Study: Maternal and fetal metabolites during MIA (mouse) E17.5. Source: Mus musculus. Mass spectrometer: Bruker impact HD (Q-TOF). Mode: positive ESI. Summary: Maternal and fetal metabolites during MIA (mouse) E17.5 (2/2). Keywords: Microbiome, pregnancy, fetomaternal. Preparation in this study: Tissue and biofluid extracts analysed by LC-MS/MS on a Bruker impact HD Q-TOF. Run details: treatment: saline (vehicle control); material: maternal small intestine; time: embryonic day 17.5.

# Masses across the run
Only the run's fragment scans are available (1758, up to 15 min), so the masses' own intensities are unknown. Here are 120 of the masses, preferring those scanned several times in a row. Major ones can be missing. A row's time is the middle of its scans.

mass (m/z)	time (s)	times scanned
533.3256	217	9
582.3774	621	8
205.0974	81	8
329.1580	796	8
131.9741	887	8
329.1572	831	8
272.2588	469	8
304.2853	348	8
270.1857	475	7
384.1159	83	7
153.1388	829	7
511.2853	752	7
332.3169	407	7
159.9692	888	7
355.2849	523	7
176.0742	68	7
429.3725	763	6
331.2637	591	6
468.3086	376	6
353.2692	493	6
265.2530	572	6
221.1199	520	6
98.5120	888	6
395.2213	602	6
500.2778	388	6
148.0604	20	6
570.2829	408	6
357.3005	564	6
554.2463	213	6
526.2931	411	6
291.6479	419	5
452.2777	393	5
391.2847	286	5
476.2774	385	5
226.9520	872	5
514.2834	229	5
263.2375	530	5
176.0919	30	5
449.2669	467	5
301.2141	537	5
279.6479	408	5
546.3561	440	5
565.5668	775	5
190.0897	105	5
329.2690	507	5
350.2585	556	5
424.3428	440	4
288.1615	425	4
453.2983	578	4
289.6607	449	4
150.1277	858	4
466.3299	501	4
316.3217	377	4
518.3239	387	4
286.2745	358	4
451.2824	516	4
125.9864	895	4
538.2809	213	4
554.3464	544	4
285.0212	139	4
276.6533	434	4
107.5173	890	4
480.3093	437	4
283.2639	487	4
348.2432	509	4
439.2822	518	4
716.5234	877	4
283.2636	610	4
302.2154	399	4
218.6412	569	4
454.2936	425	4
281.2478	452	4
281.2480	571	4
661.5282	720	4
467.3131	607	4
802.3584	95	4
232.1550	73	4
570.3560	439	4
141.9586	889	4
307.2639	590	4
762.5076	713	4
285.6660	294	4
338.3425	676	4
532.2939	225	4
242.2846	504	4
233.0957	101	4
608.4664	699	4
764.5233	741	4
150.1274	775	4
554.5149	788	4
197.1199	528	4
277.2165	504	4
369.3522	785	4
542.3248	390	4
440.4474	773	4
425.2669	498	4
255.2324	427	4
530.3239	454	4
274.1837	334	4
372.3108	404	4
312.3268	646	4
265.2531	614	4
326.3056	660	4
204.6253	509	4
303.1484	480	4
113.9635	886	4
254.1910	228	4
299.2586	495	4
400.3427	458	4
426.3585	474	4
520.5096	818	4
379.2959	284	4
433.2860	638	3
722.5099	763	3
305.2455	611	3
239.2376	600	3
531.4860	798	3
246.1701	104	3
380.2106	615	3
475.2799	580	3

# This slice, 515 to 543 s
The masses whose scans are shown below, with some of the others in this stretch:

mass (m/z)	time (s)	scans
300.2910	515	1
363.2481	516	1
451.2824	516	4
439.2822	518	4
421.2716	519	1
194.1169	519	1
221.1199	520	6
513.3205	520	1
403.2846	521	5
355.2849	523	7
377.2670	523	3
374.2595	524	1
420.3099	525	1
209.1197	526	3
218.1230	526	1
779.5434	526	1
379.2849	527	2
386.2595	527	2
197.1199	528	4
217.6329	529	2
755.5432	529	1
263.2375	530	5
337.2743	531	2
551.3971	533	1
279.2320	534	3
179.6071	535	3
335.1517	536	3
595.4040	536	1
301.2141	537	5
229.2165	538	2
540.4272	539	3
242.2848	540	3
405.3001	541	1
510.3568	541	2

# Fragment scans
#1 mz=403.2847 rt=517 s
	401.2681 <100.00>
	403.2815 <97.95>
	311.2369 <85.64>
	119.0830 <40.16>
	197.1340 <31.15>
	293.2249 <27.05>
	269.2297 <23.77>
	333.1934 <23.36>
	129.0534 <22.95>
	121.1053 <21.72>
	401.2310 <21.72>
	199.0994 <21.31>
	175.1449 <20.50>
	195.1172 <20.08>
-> Formula: undetermined. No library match.

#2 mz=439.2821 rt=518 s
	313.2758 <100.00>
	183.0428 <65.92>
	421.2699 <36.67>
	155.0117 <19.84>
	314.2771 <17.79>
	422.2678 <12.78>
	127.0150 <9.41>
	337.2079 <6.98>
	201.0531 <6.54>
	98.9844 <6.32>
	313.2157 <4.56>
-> Precursor loses H2O to 421.2699. Formula: undetermined. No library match.

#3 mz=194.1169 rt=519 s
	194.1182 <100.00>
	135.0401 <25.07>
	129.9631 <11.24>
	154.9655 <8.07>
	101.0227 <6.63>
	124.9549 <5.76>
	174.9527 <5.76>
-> Best ion formula, uncertain: C11H16NO2+. This scan alone may not settle the call.

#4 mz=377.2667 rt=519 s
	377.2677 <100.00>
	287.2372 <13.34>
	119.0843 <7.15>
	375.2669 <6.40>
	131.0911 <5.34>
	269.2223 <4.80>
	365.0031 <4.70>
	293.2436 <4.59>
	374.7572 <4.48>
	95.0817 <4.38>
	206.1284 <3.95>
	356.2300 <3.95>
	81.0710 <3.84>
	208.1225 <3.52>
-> Composition C21H38NaO4+; not identified further. Another ion of the same compound would help confirm this.

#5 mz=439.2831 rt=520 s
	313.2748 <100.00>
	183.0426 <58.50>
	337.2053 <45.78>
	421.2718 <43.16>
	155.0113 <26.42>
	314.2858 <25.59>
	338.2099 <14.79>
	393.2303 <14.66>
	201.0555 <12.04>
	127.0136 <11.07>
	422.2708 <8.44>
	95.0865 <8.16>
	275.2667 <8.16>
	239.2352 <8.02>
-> Precursor loses H2O to 421.2718. Formula: undetermined. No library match.

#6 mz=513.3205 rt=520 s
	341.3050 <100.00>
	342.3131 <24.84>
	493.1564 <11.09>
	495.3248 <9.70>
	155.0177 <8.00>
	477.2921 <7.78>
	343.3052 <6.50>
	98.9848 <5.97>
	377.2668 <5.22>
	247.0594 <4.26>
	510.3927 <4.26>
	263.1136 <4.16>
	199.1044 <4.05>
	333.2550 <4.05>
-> Likely the lipid LPG 18:0 (C24H49O9P, [M+H]+). Confidence 0.78.
Peak formulas, by exact mass:
98.9848 H4O4P+
333.2550 C18H38O3P+ loss of C6H12O6
341.3050 C21H41O3+ loss of C3H9O6P

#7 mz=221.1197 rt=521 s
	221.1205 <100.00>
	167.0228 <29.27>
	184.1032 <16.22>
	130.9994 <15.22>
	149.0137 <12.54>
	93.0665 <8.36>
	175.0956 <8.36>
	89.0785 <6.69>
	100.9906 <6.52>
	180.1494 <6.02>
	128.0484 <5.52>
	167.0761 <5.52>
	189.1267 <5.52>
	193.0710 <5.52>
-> Precursor loses C5H8O4 to 89.0785. Formula: undetermined. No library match.

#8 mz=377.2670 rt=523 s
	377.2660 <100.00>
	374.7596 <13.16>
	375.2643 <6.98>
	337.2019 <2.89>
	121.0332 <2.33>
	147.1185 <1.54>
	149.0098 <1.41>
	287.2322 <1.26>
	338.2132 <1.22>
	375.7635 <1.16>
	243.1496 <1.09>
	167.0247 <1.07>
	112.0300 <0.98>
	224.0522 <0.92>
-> Composition C21H38NaO4+; not identified further. Another ion of the same compound would help confirm this.

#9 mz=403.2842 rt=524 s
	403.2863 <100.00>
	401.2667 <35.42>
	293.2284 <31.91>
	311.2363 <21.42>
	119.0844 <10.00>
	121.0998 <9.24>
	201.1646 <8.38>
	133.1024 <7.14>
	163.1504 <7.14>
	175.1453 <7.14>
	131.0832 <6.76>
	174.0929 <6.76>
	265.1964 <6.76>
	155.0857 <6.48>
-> Best ion formula, uncertain: C25H39O4+.

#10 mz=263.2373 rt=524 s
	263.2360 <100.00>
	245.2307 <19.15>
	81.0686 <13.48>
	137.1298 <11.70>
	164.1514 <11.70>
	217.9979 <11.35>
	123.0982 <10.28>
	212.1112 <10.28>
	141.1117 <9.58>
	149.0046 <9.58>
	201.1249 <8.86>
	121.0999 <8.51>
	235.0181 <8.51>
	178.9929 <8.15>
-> Composition C18H31O+; not identified further. This scan alone may not settle the call.

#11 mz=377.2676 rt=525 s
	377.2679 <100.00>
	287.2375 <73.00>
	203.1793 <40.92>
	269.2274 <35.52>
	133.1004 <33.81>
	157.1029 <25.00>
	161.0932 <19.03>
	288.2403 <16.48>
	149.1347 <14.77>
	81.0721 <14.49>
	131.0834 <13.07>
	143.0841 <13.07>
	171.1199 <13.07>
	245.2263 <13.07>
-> Best ion formula, uncertain: C21H38NaO4+. Another ion of the same compound would help confirm this.

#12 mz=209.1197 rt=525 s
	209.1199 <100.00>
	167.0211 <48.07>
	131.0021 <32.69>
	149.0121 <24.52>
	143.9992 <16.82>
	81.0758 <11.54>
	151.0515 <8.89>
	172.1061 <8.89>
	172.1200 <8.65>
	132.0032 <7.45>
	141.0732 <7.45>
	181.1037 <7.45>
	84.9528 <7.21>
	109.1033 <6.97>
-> Formula: undetermined. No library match.

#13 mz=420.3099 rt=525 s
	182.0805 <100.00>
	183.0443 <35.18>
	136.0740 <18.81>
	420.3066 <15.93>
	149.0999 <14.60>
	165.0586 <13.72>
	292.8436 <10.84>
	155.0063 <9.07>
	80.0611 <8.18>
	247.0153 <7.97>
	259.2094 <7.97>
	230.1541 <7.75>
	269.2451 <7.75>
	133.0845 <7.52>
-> Best ion formula, uncertain: C25H42NO4+. Confidence 0.54. Class: Carboxylic acids and derivatives.
Peak formulas, by exact mass:
182.0805 C9H12NO3+
183.0443 C12H7O2+
230.1541 C15H20NO+ loss of C10H22O3
420.3066 C25H42NO4+ precursor
Candidates for C25H41NO4 [M+H]+, with the chance of each:
Tyr-C16:0, CCCCCCCCCCCCCCCC(=O)NC(Cc1ccc(O)cc1)C(=O)O: 0.24
none of these: 0.76

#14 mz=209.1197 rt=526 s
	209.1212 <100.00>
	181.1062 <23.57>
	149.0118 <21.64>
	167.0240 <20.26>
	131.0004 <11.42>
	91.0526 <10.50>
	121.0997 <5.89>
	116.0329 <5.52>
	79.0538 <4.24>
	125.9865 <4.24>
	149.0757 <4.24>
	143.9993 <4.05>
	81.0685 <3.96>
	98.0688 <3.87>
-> Formula: undetermined. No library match.

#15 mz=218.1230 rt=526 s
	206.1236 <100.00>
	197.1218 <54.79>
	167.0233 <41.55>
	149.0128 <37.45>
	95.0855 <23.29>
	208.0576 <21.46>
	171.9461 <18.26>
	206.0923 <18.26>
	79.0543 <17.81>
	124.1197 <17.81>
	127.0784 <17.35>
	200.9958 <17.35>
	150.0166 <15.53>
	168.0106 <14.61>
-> Formula: undetermined. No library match.

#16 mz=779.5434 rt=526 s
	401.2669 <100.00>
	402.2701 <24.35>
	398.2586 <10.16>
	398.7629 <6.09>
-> Tentatively the lipid MG 20:4 (C23H38O4, [2M+Na]+). Another ion of the same compound would help confirm this. Confidence 0.53.
Peak formulas, by exact mass:
401.2669 C23H38NaO4+

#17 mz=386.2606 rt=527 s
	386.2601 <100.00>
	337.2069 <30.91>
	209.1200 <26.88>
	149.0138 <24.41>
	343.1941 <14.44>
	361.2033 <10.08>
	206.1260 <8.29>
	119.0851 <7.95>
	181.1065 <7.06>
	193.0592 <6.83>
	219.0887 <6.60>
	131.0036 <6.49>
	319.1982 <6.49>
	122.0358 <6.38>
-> Small ions: 119.0851 C9H11+. Formula: undetermined. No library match.

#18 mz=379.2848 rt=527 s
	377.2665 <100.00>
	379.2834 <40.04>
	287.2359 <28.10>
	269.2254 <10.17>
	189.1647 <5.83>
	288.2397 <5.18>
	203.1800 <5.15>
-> Appears at about the same time as scan 16, and the two masses fit one molecule, C23H38O4, as [2M+Na]+ there and [M+H]+ here. So this ion is probably C23H39O4+.

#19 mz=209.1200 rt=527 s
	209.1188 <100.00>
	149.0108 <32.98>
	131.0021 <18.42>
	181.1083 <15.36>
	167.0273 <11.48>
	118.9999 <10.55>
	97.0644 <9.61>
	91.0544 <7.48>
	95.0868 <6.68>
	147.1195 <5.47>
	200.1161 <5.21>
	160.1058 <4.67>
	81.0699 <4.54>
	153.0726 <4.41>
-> Formula: undetermined. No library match.

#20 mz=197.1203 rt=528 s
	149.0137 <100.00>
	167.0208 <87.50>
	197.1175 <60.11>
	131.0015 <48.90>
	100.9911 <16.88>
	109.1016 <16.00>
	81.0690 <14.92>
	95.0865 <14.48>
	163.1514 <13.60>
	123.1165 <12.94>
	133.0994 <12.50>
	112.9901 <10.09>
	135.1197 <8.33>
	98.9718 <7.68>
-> Formula: undetermined. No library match.

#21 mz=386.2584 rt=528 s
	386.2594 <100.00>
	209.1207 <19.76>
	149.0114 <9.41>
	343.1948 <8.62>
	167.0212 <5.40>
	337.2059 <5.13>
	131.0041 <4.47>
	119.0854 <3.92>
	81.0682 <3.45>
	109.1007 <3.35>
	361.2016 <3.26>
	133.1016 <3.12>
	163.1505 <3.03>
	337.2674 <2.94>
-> Small ions: 133.1016 C10H13+, 119.0854 C9H11+, 109.1007 C8H13+. Formula: undetermined. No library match.

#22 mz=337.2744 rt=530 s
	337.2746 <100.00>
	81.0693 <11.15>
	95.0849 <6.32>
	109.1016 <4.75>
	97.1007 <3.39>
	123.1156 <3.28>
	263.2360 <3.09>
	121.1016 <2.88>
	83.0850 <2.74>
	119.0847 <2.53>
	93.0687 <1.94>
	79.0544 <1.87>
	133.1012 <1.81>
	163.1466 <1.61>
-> C21H37O3+; most likely C21H38O4 as [M+H-H2O]+. No structure assigned. Confidence 0.87.
Peak formulas, by exact mass:
79.0544 C6H7+
81.0693 C6H9+
83.0850 C6H11+
95.0849 C7H11+
97.1007 C7H13+
109.1016 C8H13+
119.0847 C9H11+
121.1016 C9H13+
133.1012 C10H13+
263.2360 C18H31O+ loss of C3H6O2
337.2746 C21H37O3+ precursor

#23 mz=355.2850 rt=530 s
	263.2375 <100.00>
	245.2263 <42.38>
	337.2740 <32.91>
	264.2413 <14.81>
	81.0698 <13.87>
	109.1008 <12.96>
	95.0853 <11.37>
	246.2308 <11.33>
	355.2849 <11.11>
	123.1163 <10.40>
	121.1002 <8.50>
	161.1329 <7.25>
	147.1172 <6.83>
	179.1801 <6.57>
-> C21H38O4, seen as [M+H]+: MG 18:2.
Peak formulas, by exact mass:
81.0698 C6H9+
95.0853 C7H11+
109.1008 C8H13+
121.1002 C9H13+
123.1163 C9H15+
147.1172 C11H15+
161.1329 C12H17+
179.1801 C13H23+ loss of C8H16O4
245.2263 C18H29+
263.2375 C18H31O+ loss of C3H8O3
337.2740 C21H37O3+ loss of H2O
355.2849 C21H39O4+ precursor

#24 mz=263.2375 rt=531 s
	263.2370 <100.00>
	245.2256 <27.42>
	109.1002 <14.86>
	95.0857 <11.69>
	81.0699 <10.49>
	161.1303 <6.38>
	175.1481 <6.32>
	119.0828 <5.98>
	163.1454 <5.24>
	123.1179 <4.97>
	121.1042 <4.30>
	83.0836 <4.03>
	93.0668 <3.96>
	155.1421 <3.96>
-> Composition C18H31O+; not identified further. This scan alone may not settle the call. Confidence 0.96.
Peak formulas, by exact mass:
81.0699 C6H9+ loss of C12H22O
95.0857 C7H11+ loss of C11H20O
109.1002 C8H13+ loss of C10H18O
155.1421 C10H19O+ loss of C8H12
175.1481 C13H19+ loss of C5H12O
245.2256 C18H29+ loss of H2O
263.2370 C18H31O+ precursor

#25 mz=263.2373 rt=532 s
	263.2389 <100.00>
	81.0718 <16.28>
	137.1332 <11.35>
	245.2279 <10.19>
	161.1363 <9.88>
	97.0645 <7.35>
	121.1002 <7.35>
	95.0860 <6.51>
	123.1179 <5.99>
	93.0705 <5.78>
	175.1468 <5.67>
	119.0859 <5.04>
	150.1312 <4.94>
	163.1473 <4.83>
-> Small ions: 119.0859 C9H11+, 97.0645 C6H9O+, 95.0860 C7H11+. Formula: undetermined. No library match.

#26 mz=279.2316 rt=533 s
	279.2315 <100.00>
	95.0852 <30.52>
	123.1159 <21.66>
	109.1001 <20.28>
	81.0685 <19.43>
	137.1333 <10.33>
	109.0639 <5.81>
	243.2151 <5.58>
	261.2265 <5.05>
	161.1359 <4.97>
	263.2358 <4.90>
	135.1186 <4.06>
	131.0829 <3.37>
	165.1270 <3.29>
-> Composition C18H31O2+; not identified further. Confidence 0.99.
Peak formulas, by exact mass:
95.0852 C7H11+ loss of C11H20O2
109.0639 C7H9O+ loss of C11H22O
109.1001 C8H13+ loss of C10H18O2
123.1159 C9H15+ loss of C9H16O2
137.1333 C10H17+ loss of C8H14O2
165.1270 C11H17O+ loss of C7H14O
279.2315 C18H31O2+ precursor

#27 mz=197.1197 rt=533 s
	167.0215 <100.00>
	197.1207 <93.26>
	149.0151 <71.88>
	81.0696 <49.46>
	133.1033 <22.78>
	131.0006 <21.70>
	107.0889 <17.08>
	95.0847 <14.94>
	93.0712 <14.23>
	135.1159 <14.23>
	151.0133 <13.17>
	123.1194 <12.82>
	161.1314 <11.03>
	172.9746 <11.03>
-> Precursor loses CH2O2 + H2O to 133.1033, C2H2O3 to 123.1194. Formula: undetermined. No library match.

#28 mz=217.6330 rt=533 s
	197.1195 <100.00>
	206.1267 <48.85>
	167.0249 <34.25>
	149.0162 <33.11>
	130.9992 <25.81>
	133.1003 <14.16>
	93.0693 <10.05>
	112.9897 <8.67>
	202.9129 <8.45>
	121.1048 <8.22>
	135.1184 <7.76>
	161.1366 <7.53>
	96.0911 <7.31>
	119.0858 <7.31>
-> Formula: undetermined. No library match.

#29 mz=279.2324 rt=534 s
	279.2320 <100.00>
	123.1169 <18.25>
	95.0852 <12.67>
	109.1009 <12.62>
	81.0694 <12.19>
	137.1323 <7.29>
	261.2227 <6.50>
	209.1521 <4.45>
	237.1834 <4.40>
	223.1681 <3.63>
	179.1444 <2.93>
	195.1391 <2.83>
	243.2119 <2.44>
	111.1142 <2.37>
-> Likely the lipid FA 18:3 (C18H30O2, [M+H]+). Confidence 0.79.
Peak formulas, by exact mass:
81.0694 C6H9+ loss of C12H22O2
95.0852 C7H11+ loss of C11H20O2
109.1009 C8H13+ loss of C10H18O2
123.1169 C9H15+ loss of C9H16O2
137.1323 C10H17+ loss of C8H14O2
279.2320 C18H31O2+ precursor

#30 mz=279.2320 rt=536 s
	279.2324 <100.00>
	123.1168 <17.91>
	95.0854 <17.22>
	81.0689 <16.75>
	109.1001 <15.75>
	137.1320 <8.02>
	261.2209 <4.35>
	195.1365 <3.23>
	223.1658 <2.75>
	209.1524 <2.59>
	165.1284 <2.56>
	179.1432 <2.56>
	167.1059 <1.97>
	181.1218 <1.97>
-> Likely the lipid FA 18:3 (C18H30O2, [M+H]+). Confidence 0.80.
Peak formulas, by exact mass:
81.0689 C6H9+ loss of C12H22O2
95.0854 C7H11+ loss of C11H20O2
123.1168 C9H15+ loss of C9H16O2
137.1320 C10H17+ loss of C8H14O2
167.1059 C10H15O2+ loss of C8H16
179.1432 C12H19O+ loss of C6H12O
181.1218 C11H17O2+ loss of C7H14
261.2209 C18H29O+ loss of H2O
279.2324 C18H31O2+ precursor

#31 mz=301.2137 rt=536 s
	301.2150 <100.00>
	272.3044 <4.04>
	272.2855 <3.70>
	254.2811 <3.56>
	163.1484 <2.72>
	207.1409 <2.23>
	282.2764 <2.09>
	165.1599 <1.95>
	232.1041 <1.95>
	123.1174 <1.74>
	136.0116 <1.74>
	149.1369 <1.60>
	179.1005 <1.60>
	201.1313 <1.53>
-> Elutes with scan 29, and the two masses fit one molecule, C18H30O2, as [M+H]+ there and [M+Na]+ here. That would make the ion C18H30NaO2+.

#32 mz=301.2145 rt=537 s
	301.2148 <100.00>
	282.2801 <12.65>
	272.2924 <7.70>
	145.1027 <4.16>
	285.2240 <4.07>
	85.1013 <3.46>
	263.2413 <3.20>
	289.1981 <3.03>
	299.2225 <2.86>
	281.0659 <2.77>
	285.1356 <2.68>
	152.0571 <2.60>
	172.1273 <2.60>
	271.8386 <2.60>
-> Elutes with scan 29, and the two masses fit one molecule, C18H30O2, as [M+H]+ there and [M+Na]+ here. The ion is then C18H30NaO2+.

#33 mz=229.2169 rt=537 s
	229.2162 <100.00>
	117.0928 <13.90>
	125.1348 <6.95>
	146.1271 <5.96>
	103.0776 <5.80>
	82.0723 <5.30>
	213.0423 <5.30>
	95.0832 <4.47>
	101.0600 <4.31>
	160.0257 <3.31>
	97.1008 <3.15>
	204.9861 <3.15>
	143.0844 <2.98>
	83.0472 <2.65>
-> Best ion formula, uncertain: C14H29O2+.

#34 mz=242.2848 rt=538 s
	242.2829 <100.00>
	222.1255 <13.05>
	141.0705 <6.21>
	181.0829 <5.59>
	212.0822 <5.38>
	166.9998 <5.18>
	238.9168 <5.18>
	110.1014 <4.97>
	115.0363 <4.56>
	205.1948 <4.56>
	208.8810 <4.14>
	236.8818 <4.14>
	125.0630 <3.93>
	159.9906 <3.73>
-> Best ion formula, uncertain: C16H36N+. This scan alone may not settle the call.

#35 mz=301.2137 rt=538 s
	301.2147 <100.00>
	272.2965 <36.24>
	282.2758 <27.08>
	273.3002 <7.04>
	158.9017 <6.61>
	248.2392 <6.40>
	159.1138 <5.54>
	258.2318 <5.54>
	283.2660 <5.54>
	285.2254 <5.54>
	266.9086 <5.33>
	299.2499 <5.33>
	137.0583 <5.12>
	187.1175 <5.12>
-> Comes out with scan 29, and together they fit one molecule, C18H30O2, as [M+H]+ there and [M+Na]+ here. That would make the ion C18H30NaO2+.

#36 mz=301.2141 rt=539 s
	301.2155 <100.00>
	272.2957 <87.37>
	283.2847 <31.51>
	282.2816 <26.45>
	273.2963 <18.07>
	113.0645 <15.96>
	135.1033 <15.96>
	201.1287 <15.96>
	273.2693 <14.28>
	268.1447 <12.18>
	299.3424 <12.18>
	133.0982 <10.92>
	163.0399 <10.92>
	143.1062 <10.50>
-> Comes out with scan 29, and the two masses fit one molecule, C18H30O2, as [M+H]+ there and [M+Na]+ here. Without that clue: Small ions: 143.1062 C8H15O2+. Formula: undetermined. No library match.

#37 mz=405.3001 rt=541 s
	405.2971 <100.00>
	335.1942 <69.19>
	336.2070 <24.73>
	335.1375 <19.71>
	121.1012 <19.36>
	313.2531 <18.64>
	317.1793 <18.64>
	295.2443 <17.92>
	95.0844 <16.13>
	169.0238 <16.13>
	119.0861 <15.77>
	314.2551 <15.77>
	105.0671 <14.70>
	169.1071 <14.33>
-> Small ions: 169.0238 C6H5N2O4+, 121.1012 C9H13+. Formula: undetermined. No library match.

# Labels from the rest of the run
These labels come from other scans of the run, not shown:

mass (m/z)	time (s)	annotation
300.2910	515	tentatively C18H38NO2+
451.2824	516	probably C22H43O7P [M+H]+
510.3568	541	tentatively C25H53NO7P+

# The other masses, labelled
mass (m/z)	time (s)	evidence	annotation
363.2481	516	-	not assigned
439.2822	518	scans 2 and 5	not assigned
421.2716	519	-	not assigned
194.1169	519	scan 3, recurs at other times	tentatively C11H16NO2+ (perhaps background, or a peak's tail)
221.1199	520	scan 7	not assigned
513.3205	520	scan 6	likely LPG 18:0, C24H49O9P [M+H]+
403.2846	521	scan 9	tentatively C25H39O4+
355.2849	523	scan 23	putatively MG 18:2, C21H38O4 [M+H]+
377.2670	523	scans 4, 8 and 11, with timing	probably [M+Na]+ of the molecule that gives 355.2849 (putatively MG 18:2)
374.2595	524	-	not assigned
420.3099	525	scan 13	tentatively C25H42NO4+
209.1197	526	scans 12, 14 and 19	not assigned
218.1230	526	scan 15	not assigned
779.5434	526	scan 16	tentatively MG 20:4, C23H38O4 [2M+Na]+
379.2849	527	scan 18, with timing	probably [M+H]+ of the molecule that gives 779.5434 (tentatively MG 20:4)
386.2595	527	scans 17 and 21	not assigned
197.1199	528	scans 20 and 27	not assigned
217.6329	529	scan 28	not assigned
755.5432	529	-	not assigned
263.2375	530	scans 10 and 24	probably C18H31O+
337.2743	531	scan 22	probably C21H38O4 [M+H-H2O]+
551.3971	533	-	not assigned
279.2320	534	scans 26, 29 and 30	likely FA 18:3, C18H30O2 [M+H]+
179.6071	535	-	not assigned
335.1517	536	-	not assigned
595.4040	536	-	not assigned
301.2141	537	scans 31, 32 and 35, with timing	probably [M+Na]+ of the molecule that gives 279.2320 (likely FA 18:3)
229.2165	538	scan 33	tentatively C14H29O2+
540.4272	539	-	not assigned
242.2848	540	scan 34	tentatively C16H36N+
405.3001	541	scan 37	not assigned

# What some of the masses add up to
- At 523 s, 2 masses probably come from one molecule, putatively MG 18:2 (C21H38O4): 355.2849 [M+H]+ and 377.2670 [M+Na]+.
- At 526 s, 2 masses probably come from one molecule, tentatively MG 20:4 (C23H38O4): 779.5434 [2M+Na]+ and 379.2849 [M+H]+.
- At 534 s, 2 masses probably come from one molecule, likely FA 18:3 (C18H30O2): 279.2320 [M+H]+ and 301.2141 [M+Na]+.